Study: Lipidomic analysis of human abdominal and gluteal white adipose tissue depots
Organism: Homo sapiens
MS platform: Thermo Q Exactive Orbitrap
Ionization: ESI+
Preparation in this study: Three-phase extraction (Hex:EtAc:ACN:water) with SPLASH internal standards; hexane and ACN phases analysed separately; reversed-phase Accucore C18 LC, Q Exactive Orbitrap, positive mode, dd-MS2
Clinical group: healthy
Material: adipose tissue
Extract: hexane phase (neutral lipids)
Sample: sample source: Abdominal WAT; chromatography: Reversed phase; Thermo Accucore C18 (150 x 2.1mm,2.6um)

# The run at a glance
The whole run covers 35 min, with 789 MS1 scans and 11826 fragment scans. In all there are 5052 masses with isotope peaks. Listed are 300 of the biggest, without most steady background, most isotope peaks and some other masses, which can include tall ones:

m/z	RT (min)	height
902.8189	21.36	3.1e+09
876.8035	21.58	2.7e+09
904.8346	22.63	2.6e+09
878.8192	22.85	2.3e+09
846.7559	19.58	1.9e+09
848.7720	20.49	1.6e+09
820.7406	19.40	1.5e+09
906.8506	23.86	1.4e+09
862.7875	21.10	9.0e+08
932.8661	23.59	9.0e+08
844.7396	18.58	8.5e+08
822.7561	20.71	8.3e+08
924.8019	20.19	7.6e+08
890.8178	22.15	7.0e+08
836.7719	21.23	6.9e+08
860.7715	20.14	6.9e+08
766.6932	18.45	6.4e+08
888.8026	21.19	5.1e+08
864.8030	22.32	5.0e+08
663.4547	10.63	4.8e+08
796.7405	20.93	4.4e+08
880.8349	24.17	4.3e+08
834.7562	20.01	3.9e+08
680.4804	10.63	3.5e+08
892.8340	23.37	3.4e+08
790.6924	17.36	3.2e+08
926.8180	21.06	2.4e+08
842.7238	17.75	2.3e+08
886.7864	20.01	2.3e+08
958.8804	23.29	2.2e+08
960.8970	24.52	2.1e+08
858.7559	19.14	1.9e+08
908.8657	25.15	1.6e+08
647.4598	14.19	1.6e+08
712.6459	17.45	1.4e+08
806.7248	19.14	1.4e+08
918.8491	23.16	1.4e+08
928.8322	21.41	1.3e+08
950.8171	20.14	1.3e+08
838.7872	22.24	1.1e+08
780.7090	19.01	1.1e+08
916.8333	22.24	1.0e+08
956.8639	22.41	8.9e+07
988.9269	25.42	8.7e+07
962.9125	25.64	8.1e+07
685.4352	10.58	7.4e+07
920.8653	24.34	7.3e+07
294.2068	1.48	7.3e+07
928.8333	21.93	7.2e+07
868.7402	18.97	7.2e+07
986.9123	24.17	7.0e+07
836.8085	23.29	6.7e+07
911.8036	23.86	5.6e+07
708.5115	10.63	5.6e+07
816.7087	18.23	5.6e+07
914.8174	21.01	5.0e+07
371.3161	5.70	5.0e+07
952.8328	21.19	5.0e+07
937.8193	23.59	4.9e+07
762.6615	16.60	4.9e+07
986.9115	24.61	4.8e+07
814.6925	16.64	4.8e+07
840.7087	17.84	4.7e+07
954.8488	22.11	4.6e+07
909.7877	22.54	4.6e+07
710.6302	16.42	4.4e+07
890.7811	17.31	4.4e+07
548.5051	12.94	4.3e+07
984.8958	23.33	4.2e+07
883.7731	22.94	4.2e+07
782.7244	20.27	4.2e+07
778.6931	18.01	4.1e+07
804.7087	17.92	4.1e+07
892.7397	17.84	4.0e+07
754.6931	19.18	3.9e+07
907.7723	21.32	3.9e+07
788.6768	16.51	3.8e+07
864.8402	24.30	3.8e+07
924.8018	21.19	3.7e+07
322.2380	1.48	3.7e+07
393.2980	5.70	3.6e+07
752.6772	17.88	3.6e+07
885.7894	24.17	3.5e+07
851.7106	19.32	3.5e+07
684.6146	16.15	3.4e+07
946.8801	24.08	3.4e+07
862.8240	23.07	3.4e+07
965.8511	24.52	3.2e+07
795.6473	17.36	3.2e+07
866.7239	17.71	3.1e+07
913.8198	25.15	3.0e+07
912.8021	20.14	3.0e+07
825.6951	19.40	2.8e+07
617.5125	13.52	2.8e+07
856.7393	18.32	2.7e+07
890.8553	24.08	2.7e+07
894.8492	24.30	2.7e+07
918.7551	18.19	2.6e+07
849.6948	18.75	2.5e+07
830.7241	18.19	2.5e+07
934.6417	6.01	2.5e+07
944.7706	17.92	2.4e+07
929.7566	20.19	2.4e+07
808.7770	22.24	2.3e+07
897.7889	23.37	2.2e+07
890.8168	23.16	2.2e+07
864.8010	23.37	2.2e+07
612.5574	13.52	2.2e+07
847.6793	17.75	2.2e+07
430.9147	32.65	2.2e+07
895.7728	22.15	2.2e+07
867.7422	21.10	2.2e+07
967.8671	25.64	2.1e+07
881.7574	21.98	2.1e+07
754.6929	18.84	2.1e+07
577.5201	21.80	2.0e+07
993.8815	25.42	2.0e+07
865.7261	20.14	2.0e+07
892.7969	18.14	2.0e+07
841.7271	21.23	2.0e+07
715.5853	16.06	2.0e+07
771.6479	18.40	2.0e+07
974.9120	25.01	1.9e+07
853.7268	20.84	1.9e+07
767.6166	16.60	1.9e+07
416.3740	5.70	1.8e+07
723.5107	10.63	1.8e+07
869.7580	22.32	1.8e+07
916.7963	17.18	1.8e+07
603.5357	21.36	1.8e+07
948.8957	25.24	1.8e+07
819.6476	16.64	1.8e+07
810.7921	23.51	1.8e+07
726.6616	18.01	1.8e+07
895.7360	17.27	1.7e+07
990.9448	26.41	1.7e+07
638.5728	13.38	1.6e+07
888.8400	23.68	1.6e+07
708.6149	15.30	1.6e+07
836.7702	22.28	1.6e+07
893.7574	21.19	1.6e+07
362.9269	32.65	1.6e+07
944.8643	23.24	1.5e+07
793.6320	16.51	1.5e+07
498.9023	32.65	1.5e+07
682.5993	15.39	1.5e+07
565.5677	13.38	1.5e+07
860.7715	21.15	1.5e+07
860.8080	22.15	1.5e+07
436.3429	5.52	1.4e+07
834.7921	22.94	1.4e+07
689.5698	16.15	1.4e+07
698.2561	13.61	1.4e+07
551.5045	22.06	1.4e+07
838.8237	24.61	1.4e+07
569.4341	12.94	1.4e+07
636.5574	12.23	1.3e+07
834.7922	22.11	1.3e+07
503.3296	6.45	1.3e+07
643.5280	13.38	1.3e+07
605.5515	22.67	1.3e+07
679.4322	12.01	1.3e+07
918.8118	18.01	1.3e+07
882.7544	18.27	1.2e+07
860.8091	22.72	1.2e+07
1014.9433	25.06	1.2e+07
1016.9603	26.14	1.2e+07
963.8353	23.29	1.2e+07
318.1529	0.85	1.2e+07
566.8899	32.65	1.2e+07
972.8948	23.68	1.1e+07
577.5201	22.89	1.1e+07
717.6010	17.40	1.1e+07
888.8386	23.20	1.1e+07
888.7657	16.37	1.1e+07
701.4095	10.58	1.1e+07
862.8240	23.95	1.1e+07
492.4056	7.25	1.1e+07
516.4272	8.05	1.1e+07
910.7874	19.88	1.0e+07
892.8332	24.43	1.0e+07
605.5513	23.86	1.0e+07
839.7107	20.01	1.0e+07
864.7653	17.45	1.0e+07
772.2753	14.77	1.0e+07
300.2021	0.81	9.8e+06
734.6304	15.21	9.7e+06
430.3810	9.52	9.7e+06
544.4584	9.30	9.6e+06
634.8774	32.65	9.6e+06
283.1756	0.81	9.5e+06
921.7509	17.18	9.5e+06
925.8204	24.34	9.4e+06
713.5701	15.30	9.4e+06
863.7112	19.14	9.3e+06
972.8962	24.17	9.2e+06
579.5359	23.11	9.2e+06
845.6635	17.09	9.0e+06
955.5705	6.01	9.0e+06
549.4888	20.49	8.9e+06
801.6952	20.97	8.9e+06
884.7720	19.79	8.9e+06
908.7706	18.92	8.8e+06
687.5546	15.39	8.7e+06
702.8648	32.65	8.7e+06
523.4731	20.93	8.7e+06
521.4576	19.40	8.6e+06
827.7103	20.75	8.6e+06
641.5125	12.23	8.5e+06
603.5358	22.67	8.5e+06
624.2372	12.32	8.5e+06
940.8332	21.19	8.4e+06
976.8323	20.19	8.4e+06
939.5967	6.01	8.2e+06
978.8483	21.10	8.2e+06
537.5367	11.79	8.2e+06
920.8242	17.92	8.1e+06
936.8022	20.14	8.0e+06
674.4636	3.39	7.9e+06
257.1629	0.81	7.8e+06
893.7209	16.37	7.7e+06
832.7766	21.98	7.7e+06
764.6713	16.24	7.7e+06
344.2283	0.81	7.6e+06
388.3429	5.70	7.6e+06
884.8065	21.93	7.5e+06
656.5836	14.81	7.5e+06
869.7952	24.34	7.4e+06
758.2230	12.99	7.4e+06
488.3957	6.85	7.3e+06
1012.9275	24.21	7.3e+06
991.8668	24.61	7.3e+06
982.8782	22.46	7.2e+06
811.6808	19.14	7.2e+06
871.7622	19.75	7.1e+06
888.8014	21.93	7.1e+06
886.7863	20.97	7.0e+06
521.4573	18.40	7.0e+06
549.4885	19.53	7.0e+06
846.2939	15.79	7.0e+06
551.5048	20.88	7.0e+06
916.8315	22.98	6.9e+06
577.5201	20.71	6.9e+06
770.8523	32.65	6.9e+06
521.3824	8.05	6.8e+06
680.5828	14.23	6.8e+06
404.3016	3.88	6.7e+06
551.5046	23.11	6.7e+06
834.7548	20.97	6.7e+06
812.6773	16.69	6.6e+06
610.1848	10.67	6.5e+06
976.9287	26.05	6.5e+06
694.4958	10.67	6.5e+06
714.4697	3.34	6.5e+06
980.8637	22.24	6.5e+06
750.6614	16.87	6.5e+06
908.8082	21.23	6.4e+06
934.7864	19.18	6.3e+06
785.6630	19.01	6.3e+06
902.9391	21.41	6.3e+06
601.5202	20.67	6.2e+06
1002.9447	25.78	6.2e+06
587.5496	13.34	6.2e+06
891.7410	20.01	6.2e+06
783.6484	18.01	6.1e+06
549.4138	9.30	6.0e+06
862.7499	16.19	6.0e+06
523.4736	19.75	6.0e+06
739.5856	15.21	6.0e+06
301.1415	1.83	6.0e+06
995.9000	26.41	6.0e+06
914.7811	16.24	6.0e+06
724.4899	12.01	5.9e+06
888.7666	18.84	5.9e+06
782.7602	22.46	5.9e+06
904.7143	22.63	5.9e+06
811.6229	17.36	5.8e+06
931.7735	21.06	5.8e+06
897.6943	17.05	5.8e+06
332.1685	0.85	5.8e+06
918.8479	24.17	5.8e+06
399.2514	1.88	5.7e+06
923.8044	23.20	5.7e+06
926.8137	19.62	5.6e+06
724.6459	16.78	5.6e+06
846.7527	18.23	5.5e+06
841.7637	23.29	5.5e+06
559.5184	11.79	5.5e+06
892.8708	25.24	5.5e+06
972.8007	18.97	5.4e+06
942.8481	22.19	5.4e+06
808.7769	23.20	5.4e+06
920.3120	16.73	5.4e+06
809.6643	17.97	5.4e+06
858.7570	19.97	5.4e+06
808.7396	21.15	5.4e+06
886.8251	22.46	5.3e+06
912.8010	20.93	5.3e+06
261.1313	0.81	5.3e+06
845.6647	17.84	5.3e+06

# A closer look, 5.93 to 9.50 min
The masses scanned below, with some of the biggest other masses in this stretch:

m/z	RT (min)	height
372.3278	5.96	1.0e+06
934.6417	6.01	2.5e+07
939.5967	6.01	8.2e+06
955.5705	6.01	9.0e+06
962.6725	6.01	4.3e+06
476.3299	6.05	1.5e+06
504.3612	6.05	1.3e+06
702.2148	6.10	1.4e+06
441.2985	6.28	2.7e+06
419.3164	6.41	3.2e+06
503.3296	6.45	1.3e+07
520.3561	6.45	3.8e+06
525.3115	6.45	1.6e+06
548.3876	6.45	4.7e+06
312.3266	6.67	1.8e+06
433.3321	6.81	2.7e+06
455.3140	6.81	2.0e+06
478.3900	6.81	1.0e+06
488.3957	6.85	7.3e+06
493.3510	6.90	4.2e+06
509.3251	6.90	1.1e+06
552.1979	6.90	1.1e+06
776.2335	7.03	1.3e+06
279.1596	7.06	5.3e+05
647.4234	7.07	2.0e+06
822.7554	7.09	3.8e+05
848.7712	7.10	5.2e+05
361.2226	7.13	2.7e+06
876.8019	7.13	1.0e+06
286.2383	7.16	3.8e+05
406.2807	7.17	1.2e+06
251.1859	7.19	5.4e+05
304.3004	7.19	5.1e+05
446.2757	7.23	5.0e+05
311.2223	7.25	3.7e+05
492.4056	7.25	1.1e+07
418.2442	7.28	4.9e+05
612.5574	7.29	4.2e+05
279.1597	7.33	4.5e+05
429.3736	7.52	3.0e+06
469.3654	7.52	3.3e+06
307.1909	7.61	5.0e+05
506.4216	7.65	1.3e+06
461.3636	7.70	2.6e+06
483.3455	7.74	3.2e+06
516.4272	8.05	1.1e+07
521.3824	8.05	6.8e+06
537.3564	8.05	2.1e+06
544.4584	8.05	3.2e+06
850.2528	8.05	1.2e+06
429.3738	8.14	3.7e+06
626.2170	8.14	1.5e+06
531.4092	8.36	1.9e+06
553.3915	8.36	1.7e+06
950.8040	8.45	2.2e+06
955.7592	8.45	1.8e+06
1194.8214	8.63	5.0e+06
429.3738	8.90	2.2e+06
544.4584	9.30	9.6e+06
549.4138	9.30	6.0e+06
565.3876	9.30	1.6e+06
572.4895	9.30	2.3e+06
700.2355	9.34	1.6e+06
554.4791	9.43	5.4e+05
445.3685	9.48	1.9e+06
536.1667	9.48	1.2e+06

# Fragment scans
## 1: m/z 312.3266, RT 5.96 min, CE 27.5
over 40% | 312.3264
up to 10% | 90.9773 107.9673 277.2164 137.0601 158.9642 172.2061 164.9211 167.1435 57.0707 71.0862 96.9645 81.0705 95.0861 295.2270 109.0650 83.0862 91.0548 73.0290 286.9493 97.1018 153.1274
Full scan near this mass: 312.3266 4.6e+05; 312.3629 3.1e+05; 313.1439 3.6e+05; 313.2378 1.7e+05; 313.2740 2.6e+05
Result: Ion formula probably C20H42NO+. This spectrum alone may not be enough to confirm it. The spectrum may be mixed.

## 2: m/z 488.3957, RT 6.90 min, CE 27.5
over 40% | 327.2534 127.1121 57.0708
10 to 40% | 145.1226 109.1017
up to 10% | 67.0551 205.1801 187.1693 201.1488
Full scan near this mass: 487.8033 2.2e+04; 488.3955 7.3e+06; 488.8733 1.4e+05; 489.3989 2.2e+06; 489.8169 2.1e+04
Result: Ion formula C27H54NO6+; adduct and structure open. Estimated probability 1.00.
Fragment ions: 57.0708 C4H9+ | 109.1017 C8H13+ | 127.1121 C8H15O+ | 145.1226 C8H17O2+ | 327.2534 C19H35O4+

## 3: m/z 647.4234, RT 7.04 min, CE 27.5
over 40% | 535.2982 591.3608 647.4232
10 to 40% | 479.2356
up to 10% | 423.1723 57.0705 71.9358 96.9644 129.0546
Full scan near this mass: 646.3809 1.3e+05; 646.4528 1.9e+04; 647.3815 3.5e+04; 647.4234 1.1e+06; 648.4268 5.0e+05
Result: Ion C30H63O14+; neutral C30H62O14, RDBE 0; structure open.
Fragment ions: 423.1723 C14H31O14+ | 479.2356 C18H39O14+ | 535.2982 C22H47O14+ | 591.3608 C26H55O14+ (C4H8 lost) | 647.4232 C30H63O14+ (precursor)

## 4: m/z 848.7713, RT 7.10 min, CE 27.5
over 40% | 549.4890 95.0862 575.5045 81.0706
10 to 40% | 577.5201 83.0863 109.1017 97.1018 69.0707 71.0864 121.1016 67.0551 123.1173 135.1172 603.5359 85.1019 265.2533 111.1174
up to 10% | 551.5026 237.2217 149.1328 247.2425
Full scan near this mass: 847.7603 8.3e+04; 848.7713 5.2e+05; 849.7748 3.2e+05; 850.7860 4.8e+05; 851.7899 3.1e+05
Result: Lipid: TG 50:2 (C53H98O6, [M+NH4]+).
Fragment ions: 67.0551 C5H7+ | 69.0707 C5H9+ | 71.0864 C5H11+ | 81.0706 C6H9+ | 83.0863 C6H11+ | 85.1019 C6H13+ | 95.0862 C7H11+ | 97.1018 C7H13+ | 109.1017 C8H13+ | 111.1174 C8H15+ | 237.2217 C16H29O+ | 247.2425 C18H31+ | 265.2533 C18H33O+ | 549.4890 C35H65O4+ | 575.5045 C37H67O4+ | 577.5201 C37H69O4+ | 603.5359 C39H71O4+

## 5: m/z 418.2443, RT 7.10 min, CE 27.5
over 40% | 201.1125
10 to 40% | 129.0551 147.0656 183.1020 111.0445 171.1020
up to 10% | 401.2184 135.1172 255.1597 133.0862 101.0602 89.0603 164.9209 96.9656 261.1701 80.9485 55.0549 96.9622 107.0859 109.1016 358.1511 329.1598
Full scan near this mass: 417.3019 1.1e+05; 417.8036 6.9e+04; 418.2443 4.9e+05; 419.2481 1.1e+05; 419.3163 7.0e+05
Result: Ion formula C20H36NO8+; adduct and structure open. Estimated probability 1.00.
Fragment ions: 89.0603 C4H9O2+ | 101.0602 C5H9O2+ | 111.0445 C6H7O2+ | 129.0551 C6H9O3+ | 133.0862 C6H13O3+ | 147.0656 C6H11O4+ | 171.1020 C9H15O3+ | 183.1020 C10H15O3+ | 201.1125 C10H17O4+ | 255.1597 C14H23O4+ | 261.1701 C13H25O5+ | 401.2184 C20H33O8+ (NH3 lost)

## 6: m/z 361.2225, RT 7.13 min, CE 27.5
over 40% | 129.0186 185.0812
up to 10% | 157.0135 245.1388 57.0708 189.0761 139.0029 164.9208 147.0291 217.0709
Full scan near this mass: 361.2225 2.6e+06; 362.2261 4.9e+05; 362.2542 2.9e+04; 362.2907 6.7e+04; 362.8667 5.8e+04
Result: Neutral formula C18H32O7 ([M+H]+); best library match Tributyl citrate, SMILES CCCCOC(=O)CC(O)(CC(=O)OCCCC)C(=O)OCCCC.
Fragment ions: 57.0708 C4H9+ from *CCCC | 129.0186 C5H5O4+ | 157.0135 C6H5O5+ | 185.0812 C9H13O4+

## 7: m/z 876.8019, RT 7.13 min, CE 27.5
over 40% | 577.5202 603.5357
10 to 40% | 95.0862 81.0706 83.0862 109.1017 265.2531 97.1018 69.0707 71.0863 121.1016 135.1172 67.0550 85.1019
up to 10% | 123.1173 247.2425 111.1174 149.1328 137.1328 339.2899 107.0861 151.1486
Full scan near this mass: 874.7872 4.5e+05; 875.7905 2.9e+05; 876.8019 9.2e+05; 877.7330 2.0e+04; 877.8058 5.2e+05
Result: Lipid: TG 52:2 (C55H102O6, [M+NH4]+). Only the total of carbons and double bonds is known.
Fragment ions: 67.0550 C5H7+ | 69.0707 C5H9+ | 71.0863 C5H11+ | 81.0706 C6H9+ | 83.0862 C6H11+ | 85.1019 C6H13+ | 95.0862 C7H11+ | 97.1018 C7H13+ | 107.0861 C8H11+ | 109.1017 C8H13+ | 111.1174 C8H15+ | 151.1486 C11H19+ | 247.2425 C18H31+ | 265.2531 C18H33O+ | 339.2899 C21H39O3+ | 577.5202 C37H69O4+ | 603.5357 C39H71O4+

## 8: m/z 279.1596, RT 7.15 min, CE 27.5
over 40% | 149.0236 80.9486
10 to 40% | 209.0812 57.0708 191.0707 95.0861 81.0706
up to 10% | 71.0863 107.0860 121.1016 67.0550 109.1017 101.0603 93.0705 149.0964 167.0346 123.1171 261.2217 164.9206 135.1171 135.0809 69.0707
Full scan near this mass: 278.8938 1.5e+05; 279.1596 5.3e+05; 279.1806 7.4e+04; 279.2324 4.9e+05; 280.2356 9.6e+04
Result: Likely formula C16H22O4 ([M+H]+, ion C16H23O4+). Estimated probability 0.94.
Fragment ions: 57.0708 C4H9+ | 67.0550 C5H7+ | 69.0707 C5H9+ | 71.0863 C5H11+ | 81.0706 C6H9+ | 93.0705 C7H9+ | 95.0861 C7H11+ | 101.0603 C5H9O2+ | 107.0860 C8H11+ | 109.1017 C8H13+ | 135.0809 C9H11O+ | 149.0236 C8H5O3+ | 149.0964 C10H13O+ | 167.0346 C8H7O4+ | 191.0707 C11H11O3+ (C5H12O lost) | 209.0812 C11H13O4+ (C5H10 lost)
Structure candidates for C16H22O4 [M+H]+, most likely first: 2-O-pentan-2-yl 1-O-propyl benzene-1,2-dicarboxylate, CCCOC(=O)c1ccccc1C(=O)OC(C)CCC, p=0.06 | Dibutyl phthalate, CCCCOC(=O)c1ccccc1C(=O)OCCCC, p=0.04 | Diisobutyl phthalate, CC(C)COC(=O)c1ccccc1C(=O)OCC(C)C, p=0.03 | not listed, p=0.87

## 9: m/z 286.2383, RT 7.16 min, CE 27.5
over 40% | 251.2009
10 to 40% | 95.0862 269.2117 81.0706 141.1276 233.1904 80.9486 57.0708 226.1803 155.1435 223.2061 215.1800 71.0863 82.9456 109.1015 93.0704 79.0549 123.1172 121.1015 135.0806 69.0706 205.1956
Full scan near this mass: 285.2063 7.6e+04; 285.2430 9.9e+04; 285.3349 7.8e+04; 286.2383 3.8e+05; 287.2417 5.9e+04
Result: Ion formula C16H32NO3+; adduct and structure open. Estimated probability 0.97.
Fragment ions: 57.0708 C4H9+ | 69.0706 C5H9+ | 71.0863 C5H11+ | 79.0549 C6H7+ | 81.0706 C6H9+ | 93.0704 C7H9+ | 95.0862 C7H11+ | 109.1015 C8H13+ | 135.0806 C9H11O+ | 141.1276 C9H17O+ | 155.1435 C10H19O+ | 205.1956 C15H25+ | 215.1800 C16H23+ | 223.2061 C15H27O+ (CH5NO2 lost) | 226.1803 C13H24NO2+ (C3H8O lost) | 233.1904 C16H25O+ (2 H2O + NH3 lost) | 251.2009 C16H27O2+ (H2O + NH3 lost) | 269.2117 C16H29O3+ (NH3 lost)

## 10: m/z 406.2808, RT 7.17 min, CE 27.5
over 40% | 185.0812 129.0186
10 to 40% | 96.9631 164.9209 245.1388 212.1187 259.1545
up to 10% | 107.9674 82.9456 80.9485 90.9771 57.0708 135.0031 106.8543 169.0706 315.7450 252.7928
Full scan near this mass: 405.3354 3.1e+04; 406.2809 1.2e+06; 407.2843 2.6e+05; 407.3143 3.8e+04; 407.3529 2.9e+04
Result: Likely formula C20H36O7 ([M+NH4]+, ion C20H40NO7+). Estimated probability 0.94.
Fragment ions: 57.0708 C4H9+ | 129.0186 C5H5O4+ | 169.0706 C5H13O6+ | 185.0812 C9H13O4+ | 245.1388 C12H21O5+ | 259.1545 C13H23O5+
Structure candidates for C20H36O7 [M+NH4]+, most likely first: CCCCCCOC(=O)C(O)(CC(=O)OCCCC)CC(=O)OCCCC, p=0.20 | CCCCCCOC(=O)CC(O)(CC(=O)OCCCC)C(=O)OCCCC (in silico), p=0.12 | not listed, p=0.68

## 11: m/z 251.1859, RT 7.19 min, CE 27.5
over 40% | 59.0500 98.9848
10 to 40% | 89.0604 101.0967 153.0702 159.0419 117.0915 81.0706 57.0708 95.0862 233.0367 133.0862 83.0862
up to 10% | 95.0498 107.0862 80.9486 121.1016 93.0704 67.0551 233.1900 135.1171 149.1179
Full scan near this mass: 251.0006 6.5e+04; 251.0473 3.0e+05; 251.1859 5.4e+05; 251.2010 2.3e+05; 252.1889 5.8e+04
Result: Likely formula C12H26O5 ([M+H]+, ion C12H27O5+). Estimated probability 0.97.
Fragment ions: 57.0708 C4H9+ | 59.0500 C3H7O+ | 67.0551 C5H7+ | 81.0706 C6H9+ | 83.0862 C6H11+ | 89.0604 C4H9O2+ | 93.0704 C7H9+ | 95.0498 C6H7O+ | 95.0862 C7H11+ | 101.0967 C6H13O+ | 107.0862 C8H11+ | 117.0915 C6H13O2+ | 133.0862 C6H13O3+

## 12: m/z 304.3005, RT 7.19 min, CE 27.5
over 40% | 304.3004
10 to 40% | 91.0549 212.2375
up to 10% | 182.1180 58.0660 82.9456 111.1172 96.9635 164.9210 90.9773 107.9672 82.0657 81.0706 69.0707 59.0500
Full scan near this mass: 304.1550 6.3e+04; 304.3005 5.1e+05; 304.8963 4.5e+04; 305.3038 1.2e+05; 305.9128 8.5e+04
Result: [M]+ of C21H38N: Benzododecinium, CCCCCCCCCCCC[N+](C)(C)Cc1ccccc1, or an isomer much like it. Estimated probability 0.99.
Fragment ions: 58.0660 C3H8N+ | 91.0549 C7H7+ | 111.1172 C8H15+ | 212.2375 C14H30N+ (C7H8 lost) | 304.3004 C21H38N+ (precursor)

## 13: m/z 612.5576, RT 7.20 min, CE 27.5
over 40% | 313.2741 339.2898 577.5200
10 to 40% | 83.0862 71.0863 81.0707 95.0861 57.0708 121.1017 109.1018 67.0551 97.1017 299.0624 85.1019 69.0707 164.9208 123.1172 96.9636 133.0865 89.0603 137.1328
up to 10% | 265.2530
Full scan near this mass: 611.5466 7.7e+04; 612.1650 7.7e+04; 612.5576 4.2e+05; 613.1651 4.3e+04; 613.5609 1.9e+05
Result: The fragments point to diacylglycerol: DG 16:0_18:1, C37H70O5, [M+NH4]+.
Fragment ions: 57.0708 C4H9+ | 67.0551 C5H7+ | 69.0707 C5H9+ | 71.0863 C5H11+ | 81.0707 C6H9+ | 83.0862 C6H11+ | 85.1019 C6H13+ | 95.0861 C7H11+ | 97.1017 C7H13+ | 109.1018 C8H13+ | 265.2530 C18H33O+ | 313.2741 C19H37O3+ | 577.5200 C37H69O4+ (H2O + NH3 lost)

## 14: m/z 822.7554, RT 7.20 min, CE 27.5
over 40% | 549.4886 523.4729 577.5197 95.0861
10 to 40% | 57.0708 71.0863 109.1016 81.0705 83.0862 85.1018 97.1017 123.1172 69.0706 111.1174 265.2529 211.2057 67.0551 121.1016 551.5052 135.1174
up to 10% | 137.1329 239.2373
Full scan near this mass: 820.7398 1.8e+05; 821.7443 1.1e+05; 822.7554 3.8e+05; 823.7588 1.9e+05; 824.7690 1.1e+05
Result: Lipid: TG 48:1 (C51H96O6, [M+NH4]+).
Fragment ions: 57.0708 C4H9+ | 67.0551 C5H7+ | 69.0706 C5H9+ | 71.0863 C5H11+ | 81.0705 C6H9+ | 83.0862 C6H11+ | 85.1018 C6H13+ | 95.0861 C7H11+ | 97.1017 C7H13+ | 109.1016 C8H13+ | 111.1174 C8H15+ | 239.2373 C16H31O+ | 523.4729 C33H63O4+ | 549.4886 C35H65O4+ | 551.5052 C35H67O4+

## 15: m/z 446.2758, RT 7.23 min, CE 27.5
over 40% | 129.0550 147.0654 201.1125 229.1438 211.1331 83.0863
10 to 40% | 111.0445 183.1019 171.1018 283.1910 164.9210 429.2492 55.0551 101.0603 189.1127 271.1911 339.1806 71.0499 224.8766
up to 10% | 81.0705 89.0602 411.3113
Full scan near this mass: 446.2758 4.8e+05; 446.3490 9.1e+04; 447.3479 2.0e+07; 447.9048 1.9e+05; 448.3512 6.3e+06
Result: Likely formula C22H36O8 ([M+NH4]+, ion C22H40NO8+). Estimated probability 0.91.
Fragment ions: 55.0551 C4H7+ | 71.0499 C4H7O+ | 81.0705 C6H9+ | 83.0863 C6H11+ | 89.0602 C4H9O2+ | 101.0603 C5H9O2+ | 111.0445 C6H7O2+ | 129.0550 C6H9O3+ | 147.0654 C6H11O4+ | 171.1018 C9H15O3+ | 183.1019 C10H15O3+ | 189.1127 C9H17O4+ | 201.1125 C10H17O4+ | 211.1331 C12H19O3+ | 229.1438 C12H21O4+ | 271.1911 C15H27O4+ | 283.1910 C16H27O4+ | 429.2492 C22H37O8+ (NH3 lost)
Structure candidates for C22H36O8 [M+NH4]+, most likely first: O=C1CCCCC(=O)OCCCCOC(=O)CCCCC(=O)OCCCCCCO1 (in silico), p=0.09 | CC1(C)COC(=O)CCCCC(=O)OCC(C)(C)COC(=O)CCCCC(=O)OC1, p=0.04 | O=C1CCCCCCC(=O)OCCCCOC(=O)CCCCC(=O)OCCCCO1 (in silico), p=0.03 | not listed, p=0.84

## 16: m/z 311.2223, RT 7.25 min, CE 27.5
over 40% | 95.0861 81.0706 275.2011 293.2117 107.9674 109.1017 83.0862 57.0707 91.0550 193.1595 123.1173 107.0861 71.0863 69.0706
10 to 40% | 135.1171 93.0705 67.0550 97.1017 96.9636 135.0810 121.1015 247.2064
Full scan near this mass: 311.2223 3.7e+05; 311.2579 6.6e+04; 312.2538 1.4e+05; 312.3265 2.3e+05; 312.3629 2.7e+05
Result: Ion formula C18H31O4+; adduct and structure open. Estimated probability 0.99.
Fragment ions: 57.0707 C4H9+ | 67.0550 C5H7+ | 69.0706 C5H9+ | 71.0863 C5H11+ | 81.0706 C6H9+ | 83.0862 C6H11+ | 91.0550 C7H7+ | 93.0705 C7H9+ | 95.0861 C7H11+ | 97.1017 C7H13+ | 107.0861 C8H11+ | 109.1017 C8H13+ | 135.0810 C9H11O+ | 193.1595 C13H21O+ | 247.2064 C17H27O+ (CH2O2 + H2O lost) | 275.2011 C18H27O2+ (2 H2O lost) | 293.2117 C18H29O3+ (H2O lost)

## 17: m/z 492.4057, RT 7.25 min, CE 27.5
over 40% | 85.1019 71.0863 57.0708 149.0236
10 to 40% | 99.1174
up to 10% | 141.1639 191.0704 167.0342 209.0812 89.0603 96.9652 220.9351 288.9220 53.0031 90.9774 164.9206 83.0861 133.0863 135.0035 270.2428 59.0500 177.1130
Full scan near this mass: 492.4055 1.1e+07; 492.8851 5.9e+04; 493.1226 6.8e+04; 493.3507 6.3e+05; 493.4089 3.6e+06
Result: Likely formula C30H50O4 ([M+NH4]+, ion C30H54NO4+). Estimated probability 0.93. Likely class: Benzene and substituted derivatives.
Fragment ions: 57.0708 C4H9+ | 71.0863 C5H11+ | 85.1019 C6H13+ | 99.1174 C7H15+ | 141.1639 C10H21+ | 149.0236 C8H5O3+ | 167.0342 C8H7O4+ | 191.0704 C11H11O3+ | 209.0812 C11H13O4+
Structure candidates for C30H50O4 [M+NH4]+, most likely first: Diundecyl phthalate, CCCCCCCCCCCOC(=O)c1ccccc1C(=O)OCCCCCCCCCCC, p=0.15 | bis(9-methyldecyl) benzene-1,2-dicarboxylate, CC(C)CCCCCCCCOC(=O)c1ccccc1C(=O)OCCCCCCCCC(C)C, p=0.11 | 1-O-decyl 2-O-dodecyl benzene-1,2-dicarboxylate, CCCCCCCCCCCCOC(=O)c1ccccc1C(=O)OCCCCCCCCCC, p=0.04 | not listed, p=0.70

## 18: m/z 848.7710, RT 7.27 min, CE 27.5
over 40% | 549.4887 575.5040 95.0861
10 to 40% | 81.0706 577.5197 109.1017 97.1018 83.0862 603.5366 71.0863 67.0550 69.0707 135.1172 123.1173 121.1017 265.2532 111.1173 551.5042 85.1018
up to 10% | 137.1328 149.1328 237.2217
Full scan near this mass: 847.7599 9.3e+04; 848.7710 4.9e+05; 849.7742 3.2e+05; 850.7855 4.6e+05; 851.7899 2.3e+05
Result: Lipid: TG 50:2 (C53H98O6, [M+NH4]+). Sum composition; the individual chains are not resolved.
Fragment ions: 67.0550 C5H7+ | 69.0707 C5H9+ | 71.0863 C5H11+ | 81.0706 C6H9+ | 83.0862 C6H11+ | 85.1018 C6H13+ | 95.0861 C7H11+ | 97.1018 C7H13+ | 109.1017 C8H13+ | 111.1173 C8H15+ | 237.2217 C16H29O+ | 265.2532 C18H33O+ | 549.4887 C35H65O4+ | 551.5042 C35H67O4+ | 603.5366 C39H71O4+

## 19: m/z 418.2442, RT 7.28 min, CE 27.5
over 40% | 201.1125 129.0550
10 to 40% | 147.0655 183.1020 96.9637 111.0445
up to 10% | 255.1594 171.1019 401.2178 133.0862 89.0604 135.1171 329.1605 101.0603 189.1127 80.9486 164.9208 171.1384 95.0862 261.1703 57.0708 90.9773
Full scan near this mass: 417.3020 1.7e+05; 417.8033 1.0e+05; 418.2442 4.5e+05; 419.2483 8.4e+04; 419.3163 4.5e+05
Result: Ion formula C20H36NO8+; adduct and structure open. Estimated probability 1.00.
Fragment ions: 89.0604 C4H9O2+ | 101.0603 C5H9O2+ | 111.0445 C6H7O2+ | 129.0550 C6H9O3+ | 133.0862 C6H13O3+ | 147.0655 C6H11O4+ | 171.1019 C9H15O3+ | 171.1384 C10H19O2+ | 183.1020 C10H15O3+ | 189.1127 C9H17O4+ | 201.1125 C10H17O4+ | 329.1605 C16H25O7+ (C4H11NO lost) | 401.2178 C20H33O8+ (NH3 lost)

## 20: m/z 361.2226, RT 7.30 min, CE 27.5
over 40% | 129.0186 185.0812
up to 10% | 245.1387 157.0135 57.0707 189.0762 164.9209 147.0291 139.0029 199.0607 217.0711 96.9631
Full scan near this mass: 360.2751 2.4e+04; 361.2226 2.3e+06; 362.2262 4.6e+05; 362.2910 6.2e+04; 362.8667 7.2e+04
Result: Tributyl citrate, C18H32O7, [M+H]+, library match (level 2). SMILES CCCCOC(=O)CC(O)(CC(=O)OCCCC)C(=O)OCCCC.
Fragment ions: 57.0707 C4H9+ from *CCCC | 129.0186 C5H5O4+ | 157.0135 C6H5O5+ | 185.0812 C9H13O4+

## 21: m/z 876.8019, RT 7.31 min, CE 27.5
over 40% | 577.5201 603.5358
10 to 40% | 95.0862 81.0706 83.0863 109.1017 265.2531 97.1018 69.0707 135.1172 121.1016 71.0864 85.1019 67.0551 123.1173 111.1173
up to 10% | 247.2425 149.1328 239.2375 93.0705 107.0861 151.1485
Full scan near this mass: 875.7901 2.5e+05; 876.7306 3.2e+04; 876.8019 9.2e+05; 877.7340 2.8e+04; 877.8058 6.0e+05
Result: [M+NH4]+ of TG 52:2, C55H102O6 (rule-based lipid annotation). Only the total of carbons and double bonds is known.
Fragment ions: 67.0551 C5H7+ | 69.0707 C5H9+ | 71.0864 C5H11+ | 81.0706 C6H9+ | 83.0863 C6H11+ | 85.1019 C6H13+ | 93.0705 C7H9+ | 95.0862 C7H11+ | 97.1018 C7H13+ | 107.0861 C8H11+ | 109.1017 C8H13+ | 111.1173 C8H15+ | 151.1485 C11H19+ | 239.2375 C16H31O+ | 247.2425 C18H31+ | 265.2531 C18H33O+ | 577.5201 C37H69O4+ | 603.5358 C39H71O4+

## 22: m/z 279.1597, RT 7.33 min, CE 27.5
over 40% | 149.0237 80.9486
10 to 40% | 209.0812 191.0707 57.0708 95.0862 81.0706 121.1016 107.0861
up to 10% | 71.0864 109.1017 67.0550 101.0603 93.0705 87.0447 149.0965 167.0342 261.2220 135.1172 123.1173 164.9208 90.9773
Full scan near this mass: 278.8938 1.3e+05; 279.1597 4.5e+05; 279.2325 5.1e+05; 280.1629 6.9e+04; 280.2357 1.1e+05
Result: Likely formula C16H22O4 ([M+H]+, ion C16H23O4+). Estimated probability 0.94. Likely class: Benzene and substituted derivatives.
Fragment ions: 57.0708 C4H9+ | 67.0550 C5H7+ | 71.0864 C5H11+ | 81.0706 C6H9+ | 87.0447 C4H7O2+ | 93.0705 C7H9+ | 95.0862 C7H11+ | 101.0603 C5H9O2+ | 107.0861 C8H11+ | 109.1017 C8H13+ | 149.0237 C8H5O3+ | 149.0965 C10H13O+ | 167.0342 C8H7O4+ | 191.0707 C11H11O3+ (C5H12O lost) | 209.0812 C11H13O4+ (C5H10 lost)
Structure candidates for C16H22O4 [M+H]+, most likely first: 2-O-pentan-2-yl 1-O-propyl benzene-1,2-dicarboxylate, CCCOC(=O)c1ccccc1C(=O)OC(C)CCC, p=0.05 | Dibutyl phthalate, CCCCOC(=O)c1ccccc1C(=O)OCCCC, p=0.04 | Diisobutyl phthalate, CC(C)COC(=O)c1ccccc1C(=O)OCC(C)C, p=0.03 | not listed, p=0.88

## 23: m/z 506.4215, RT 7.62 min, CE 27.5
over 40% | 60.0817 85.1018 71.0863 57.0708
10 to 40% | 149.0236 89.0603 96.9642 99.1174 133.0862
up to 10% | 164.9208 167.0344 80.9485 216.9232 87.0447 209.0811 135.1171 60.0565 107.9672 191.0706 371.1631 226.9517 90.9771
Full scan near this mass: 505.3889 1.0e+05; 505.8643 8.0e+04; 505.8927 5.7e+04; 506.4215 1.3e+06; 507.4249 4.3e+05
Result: Ion formula C31H56NO4+; adduct and structure open. Estimated probability 0.95.
Fragment ions: 57.0708 C4H9+ | 71.0863 C5H11+ | 85.1018 C6H13+ | 87.0447 C4H7O2+ | 99.1174 C7H15+ | 149.0236 C8H5O3+ | 167.0344 C8H7O4+ | 191.0706 C11H11O3+ | 209.0811 C11H13O4+

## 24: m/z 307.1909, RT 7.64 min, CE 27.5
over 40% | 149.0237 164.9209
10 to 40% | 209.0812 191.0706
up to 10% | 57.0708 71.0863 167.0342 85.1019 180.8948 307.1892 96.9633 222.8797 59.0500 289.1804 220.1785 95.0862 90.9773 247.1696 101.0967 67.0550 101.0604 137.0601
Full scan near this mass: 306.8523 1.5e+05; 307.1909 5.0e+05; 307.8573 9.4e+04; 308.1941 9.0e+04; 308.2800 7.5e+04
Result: Likely formula C18H26O4 ([M+H]+, ion C18H27O4+). Estimated probability 0.92.
Fragment ions: 57.0708 C4H9+ | 71.0863 C5H11+ | 85.1019 C6H13+ | 149.0237 C8H5O3+ | 167.0342 C8H7O4+ | 191.0706 C11H11O3+ | 209.0812 C11H13O4+ (C7H14 lost) | 307.1892 C18H27O4+ (precursor)

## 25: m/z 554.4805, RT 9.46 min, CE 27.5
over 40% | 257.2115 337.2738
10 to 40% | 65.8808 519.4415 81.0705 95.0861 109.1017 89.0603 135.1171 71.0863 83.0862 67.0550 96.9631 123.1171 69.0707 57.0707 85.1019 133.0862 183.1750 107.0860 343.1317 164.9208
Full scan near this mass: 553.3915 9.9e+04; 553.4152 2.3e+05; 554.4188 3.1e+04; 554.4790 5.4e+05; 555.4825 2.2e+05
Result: diacylglycerol; DG 12:0_18:2; C33H60O5; [M+NH4]+.
Fragment ions: 57.0707 C4H9+ | 67.0550 C5H7+ | 69.0707 C5H9+ | 71.0863 C5H11+ | 81.0705 C6H9+ | 83.0862 C6H11+ | 85.1019 C6H13+ | 95.0861 C7H11+ | 107.0860 C8H11+ | 109.1017 C8H13+ | 183.1750 C12H23O+ | 257.2115 C15H29O3+ | 519.4415 C33H59O4+ (H2O + NH3 lost)

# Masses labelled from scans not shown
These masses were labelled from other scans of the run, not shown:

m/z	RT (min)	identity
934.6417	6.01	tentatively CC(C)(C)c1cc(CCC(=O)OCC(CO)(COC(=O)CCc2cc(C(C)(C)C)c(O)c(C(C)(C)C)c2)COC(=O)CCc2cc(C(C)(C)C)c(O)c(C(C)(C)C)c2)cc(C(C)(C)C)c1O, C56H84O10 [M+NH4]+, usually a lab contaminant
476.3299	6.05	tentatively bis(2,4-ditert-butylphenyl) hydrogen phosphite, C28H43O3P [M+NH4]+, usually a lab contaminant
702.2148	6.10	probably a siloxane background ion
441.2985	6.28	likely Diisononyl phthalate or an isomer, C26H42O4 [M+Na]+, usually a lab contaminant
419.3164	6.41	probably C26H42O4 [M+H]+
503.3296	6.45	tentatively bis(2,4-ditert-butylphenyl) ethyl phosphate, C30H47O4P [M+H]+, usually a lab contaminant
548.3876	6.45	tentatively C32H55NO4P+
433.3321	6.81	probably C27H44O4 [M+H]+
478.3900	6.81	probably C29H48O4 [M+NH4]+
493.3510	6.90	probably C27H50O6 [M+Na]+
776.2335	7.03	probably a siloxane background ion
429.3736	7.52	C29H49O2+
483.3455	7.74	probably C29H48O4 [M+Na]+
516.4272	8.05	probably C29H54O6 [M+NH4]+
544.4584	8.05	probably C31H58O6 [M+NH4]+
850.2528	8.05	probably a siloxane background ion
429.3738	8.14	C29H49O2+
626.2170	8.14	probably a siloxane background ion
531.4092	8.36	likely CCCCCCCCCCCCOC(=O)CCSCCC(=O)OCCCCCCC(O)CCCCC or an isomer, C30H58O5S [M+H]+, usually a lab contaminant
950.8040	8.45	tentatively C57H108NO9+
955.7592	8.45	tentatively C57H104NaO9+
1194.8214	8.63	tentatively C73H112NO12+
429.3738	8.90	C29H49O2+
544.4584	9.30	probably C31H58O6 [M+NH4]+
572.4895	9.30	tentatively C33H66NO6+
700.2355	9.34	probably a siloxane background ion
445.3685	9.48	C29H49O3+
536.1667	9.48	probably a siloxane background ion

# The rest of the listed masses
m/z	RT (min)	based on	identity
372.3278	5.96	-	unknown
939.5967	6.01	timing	probably [M+Na]+ of the molecule that gives 934.6417 (C56H84O10), usually a lab contaminant
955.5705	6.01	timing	probably [M+K]+ of the molecule that gives 934.6417 (C56H84O10), usually a lab contaminant
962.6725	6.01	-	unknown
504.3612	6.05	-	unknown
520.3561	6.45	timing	probably [M+NH4]+ of the molecule that gives 503.3296 (tentatively bis(2,4-ditert-butylphenyl) ethyl phosphate), usually a lab contaminant
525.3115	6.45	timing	probably [M+Na]+ of the molecule that gives 503.3296 (tentatively bis(2,4-ditert-butylphenyl) ethyl phosphate), usually a lab contaminant
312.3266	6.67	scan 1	tentatively C20H42NO+ (the spectrum may be mixed)
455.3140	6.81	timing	probably [M+Na]+ of the molecule that gives 433.3321 (C27H44O4)
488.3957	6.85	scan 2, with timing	probably [M+NH4]+ of the molecule that gives 493.3510 (C27H50O6)
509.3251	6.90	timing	probably [M+K]+ of the molecule that gives 493.3510 (C27H50O6)
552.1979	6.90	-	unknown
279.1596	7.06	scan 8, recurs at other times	probably C16H22O4 [M+H]+ (perhaps background, or a peak's tail)
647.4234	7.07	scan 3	C30H63O14+
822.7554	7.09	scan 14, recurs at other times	TG 48:1, C51H96O6 [M+NH4]+ (perhaps background, or a peak's tail)
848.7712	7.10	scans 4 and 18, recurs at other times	TG 50:2, C53H98O6 [M+NH4]+ (perhaps background, or a peak's tail)
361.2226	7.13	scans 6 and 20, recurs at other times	putatively Tributyl citrate, C18H32O7 [M+H]+, usually a lab contaminant (perhaps background, or a peak's tail)
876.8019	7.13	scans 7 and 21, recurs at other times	TG 52:2, C55H102O6 [M+NH4]+ (perhaps background, or a peak's tail)
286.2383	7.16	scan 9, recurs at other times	C16H32NO3+ (perhaps background, or a peak's tail)
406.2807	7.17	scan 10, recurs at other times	probably C20H36O7 [M+NH4]+ (perhaps background, or a peak's tail)
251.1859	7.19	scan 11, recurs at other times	probably C12H26O5 [M+H]+ (perhaps background, or a peak's tail)
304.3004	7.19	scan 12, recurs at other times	Benzododecinium or an isomer, C21H38N [M]+, usually a lab contaminant (perhaps background, or a peak's tail)
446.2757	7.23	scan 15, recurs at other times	probably C22H36O8 [M+NH4]+ (perhaps background, or a peak's tail)
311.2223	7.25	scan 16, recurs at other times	C18H31O4+ (perhaps background, or a peak's tail)
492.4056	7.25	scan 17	probably C30H50O4 [M+NH4]+
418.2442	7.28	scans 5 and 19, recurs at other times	C20H36NO8+ (perhaps background, or a peak's tail)
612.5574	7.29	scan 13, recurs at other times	DG 16:0_18:1, C37H70O5 [M+NH4]+ (perhaps background, or a peak's tail)
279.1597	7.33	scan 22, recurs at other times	probably C16H22O4 [M+H]+ (perhaps background, or a peak's tail)
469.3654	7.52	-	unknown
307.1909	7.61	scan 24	probably C18H26O4 [M+H]+
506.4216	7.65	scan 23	C31H56NO4+
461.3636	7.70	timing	probably [M+H]+ of the molecule that gives 483.3455 (C29H48O4)
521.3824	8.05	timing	probably [M+Na]+ of the molecule that gives 516.4272 (C29H54O6)
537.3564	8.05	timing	probably [M+K]+ of the molecule that gives 516.4272 (C29H54O6)
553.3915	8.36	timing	probably [M+Na]+ of the molecule that gives 531.4092 (likely CCCCCCCCCCCCOC(=O)CCSCCC(=O)OCCCCCCC(O)CCCCC or an isomer), usually a lab contaminant
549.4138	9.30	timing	probably [M+Na]+ of the molecule that gives 544.4584 (C31H58O6)
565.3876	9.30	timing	probably [M+K]+ of the molecule that gives 544.4584 (C31H58O6)
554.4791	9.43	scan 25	DG 12:0_18:2, C33H60O5 [M+NH4]+

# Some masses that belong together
- At 6.01 min, 3 masses probably come from one molecule, tentatively CC(C)(C)c1cc(CCC(=O)OCC(CO)(COC(=O)CCc2cc(C(C)(C)C)c(O)c(C(C)(C)C)c2)COC(=O)CCc2cc(C(C)(C)C)c(O)c(C(C)(C)C)c2)cc(C(C)(C)C)c1O (C56H84O10), usually a lab contaminant: 934.6417 [M+NH4]+, 939.5967 [M+Na]+ and 955.5705 [M+K]+.
- At 6.45 min, 3 masses probably come from one molecule, tentatively bis(2,4-ditert-butylphenyl) ethyl phosphate (C30H47O4P), usually a lab contaminant: 503.3296 [M+H]+, 525.3115 [M+Na]+ and 520.3561 [M+NH4]+.
- At 6.81 min, 2 masses probably come from one molecule, C27H44O4: 433.3321 [M+H]+ and 455.3140 [M+Na]+.
- At 6.90 min, 3 masses probably come from one molecule, C27H50O6: 493.3510 [M+Na]+, 488.3957 [M+NH4]+ and 509.3251 [M+K]+.
- At 7.74 min, 2 masses probably come from one molecule, C29H48O4: 483.3455 [M+Na]+ and 461.3636 [M+H]+.
- At 8.05 min, 3 masses probably come from one molecule, C29H54O6: 516.4272 [M+NH4]+, 521.3824 [M+Na]+ and 537.3564 [M+K]+.
- At 8.36 min, 2 masses probably come from one molecule, likely CCCCCCCCCCCCOC(=O)CCSCCC(=O)OCCCCCCC(O)CCCCC or an isomer (C30H58O5S), usually a lab contaminant: 531.4092 [M+H]+ and 553.3915 [M+Na]+.
- At 9.30 min, 3 masses probably come from one molecule, C31H58O6: 544.4584 [M+NH4]+, 549.4138 [M+Na]+ and 565.3876 [M+K]+.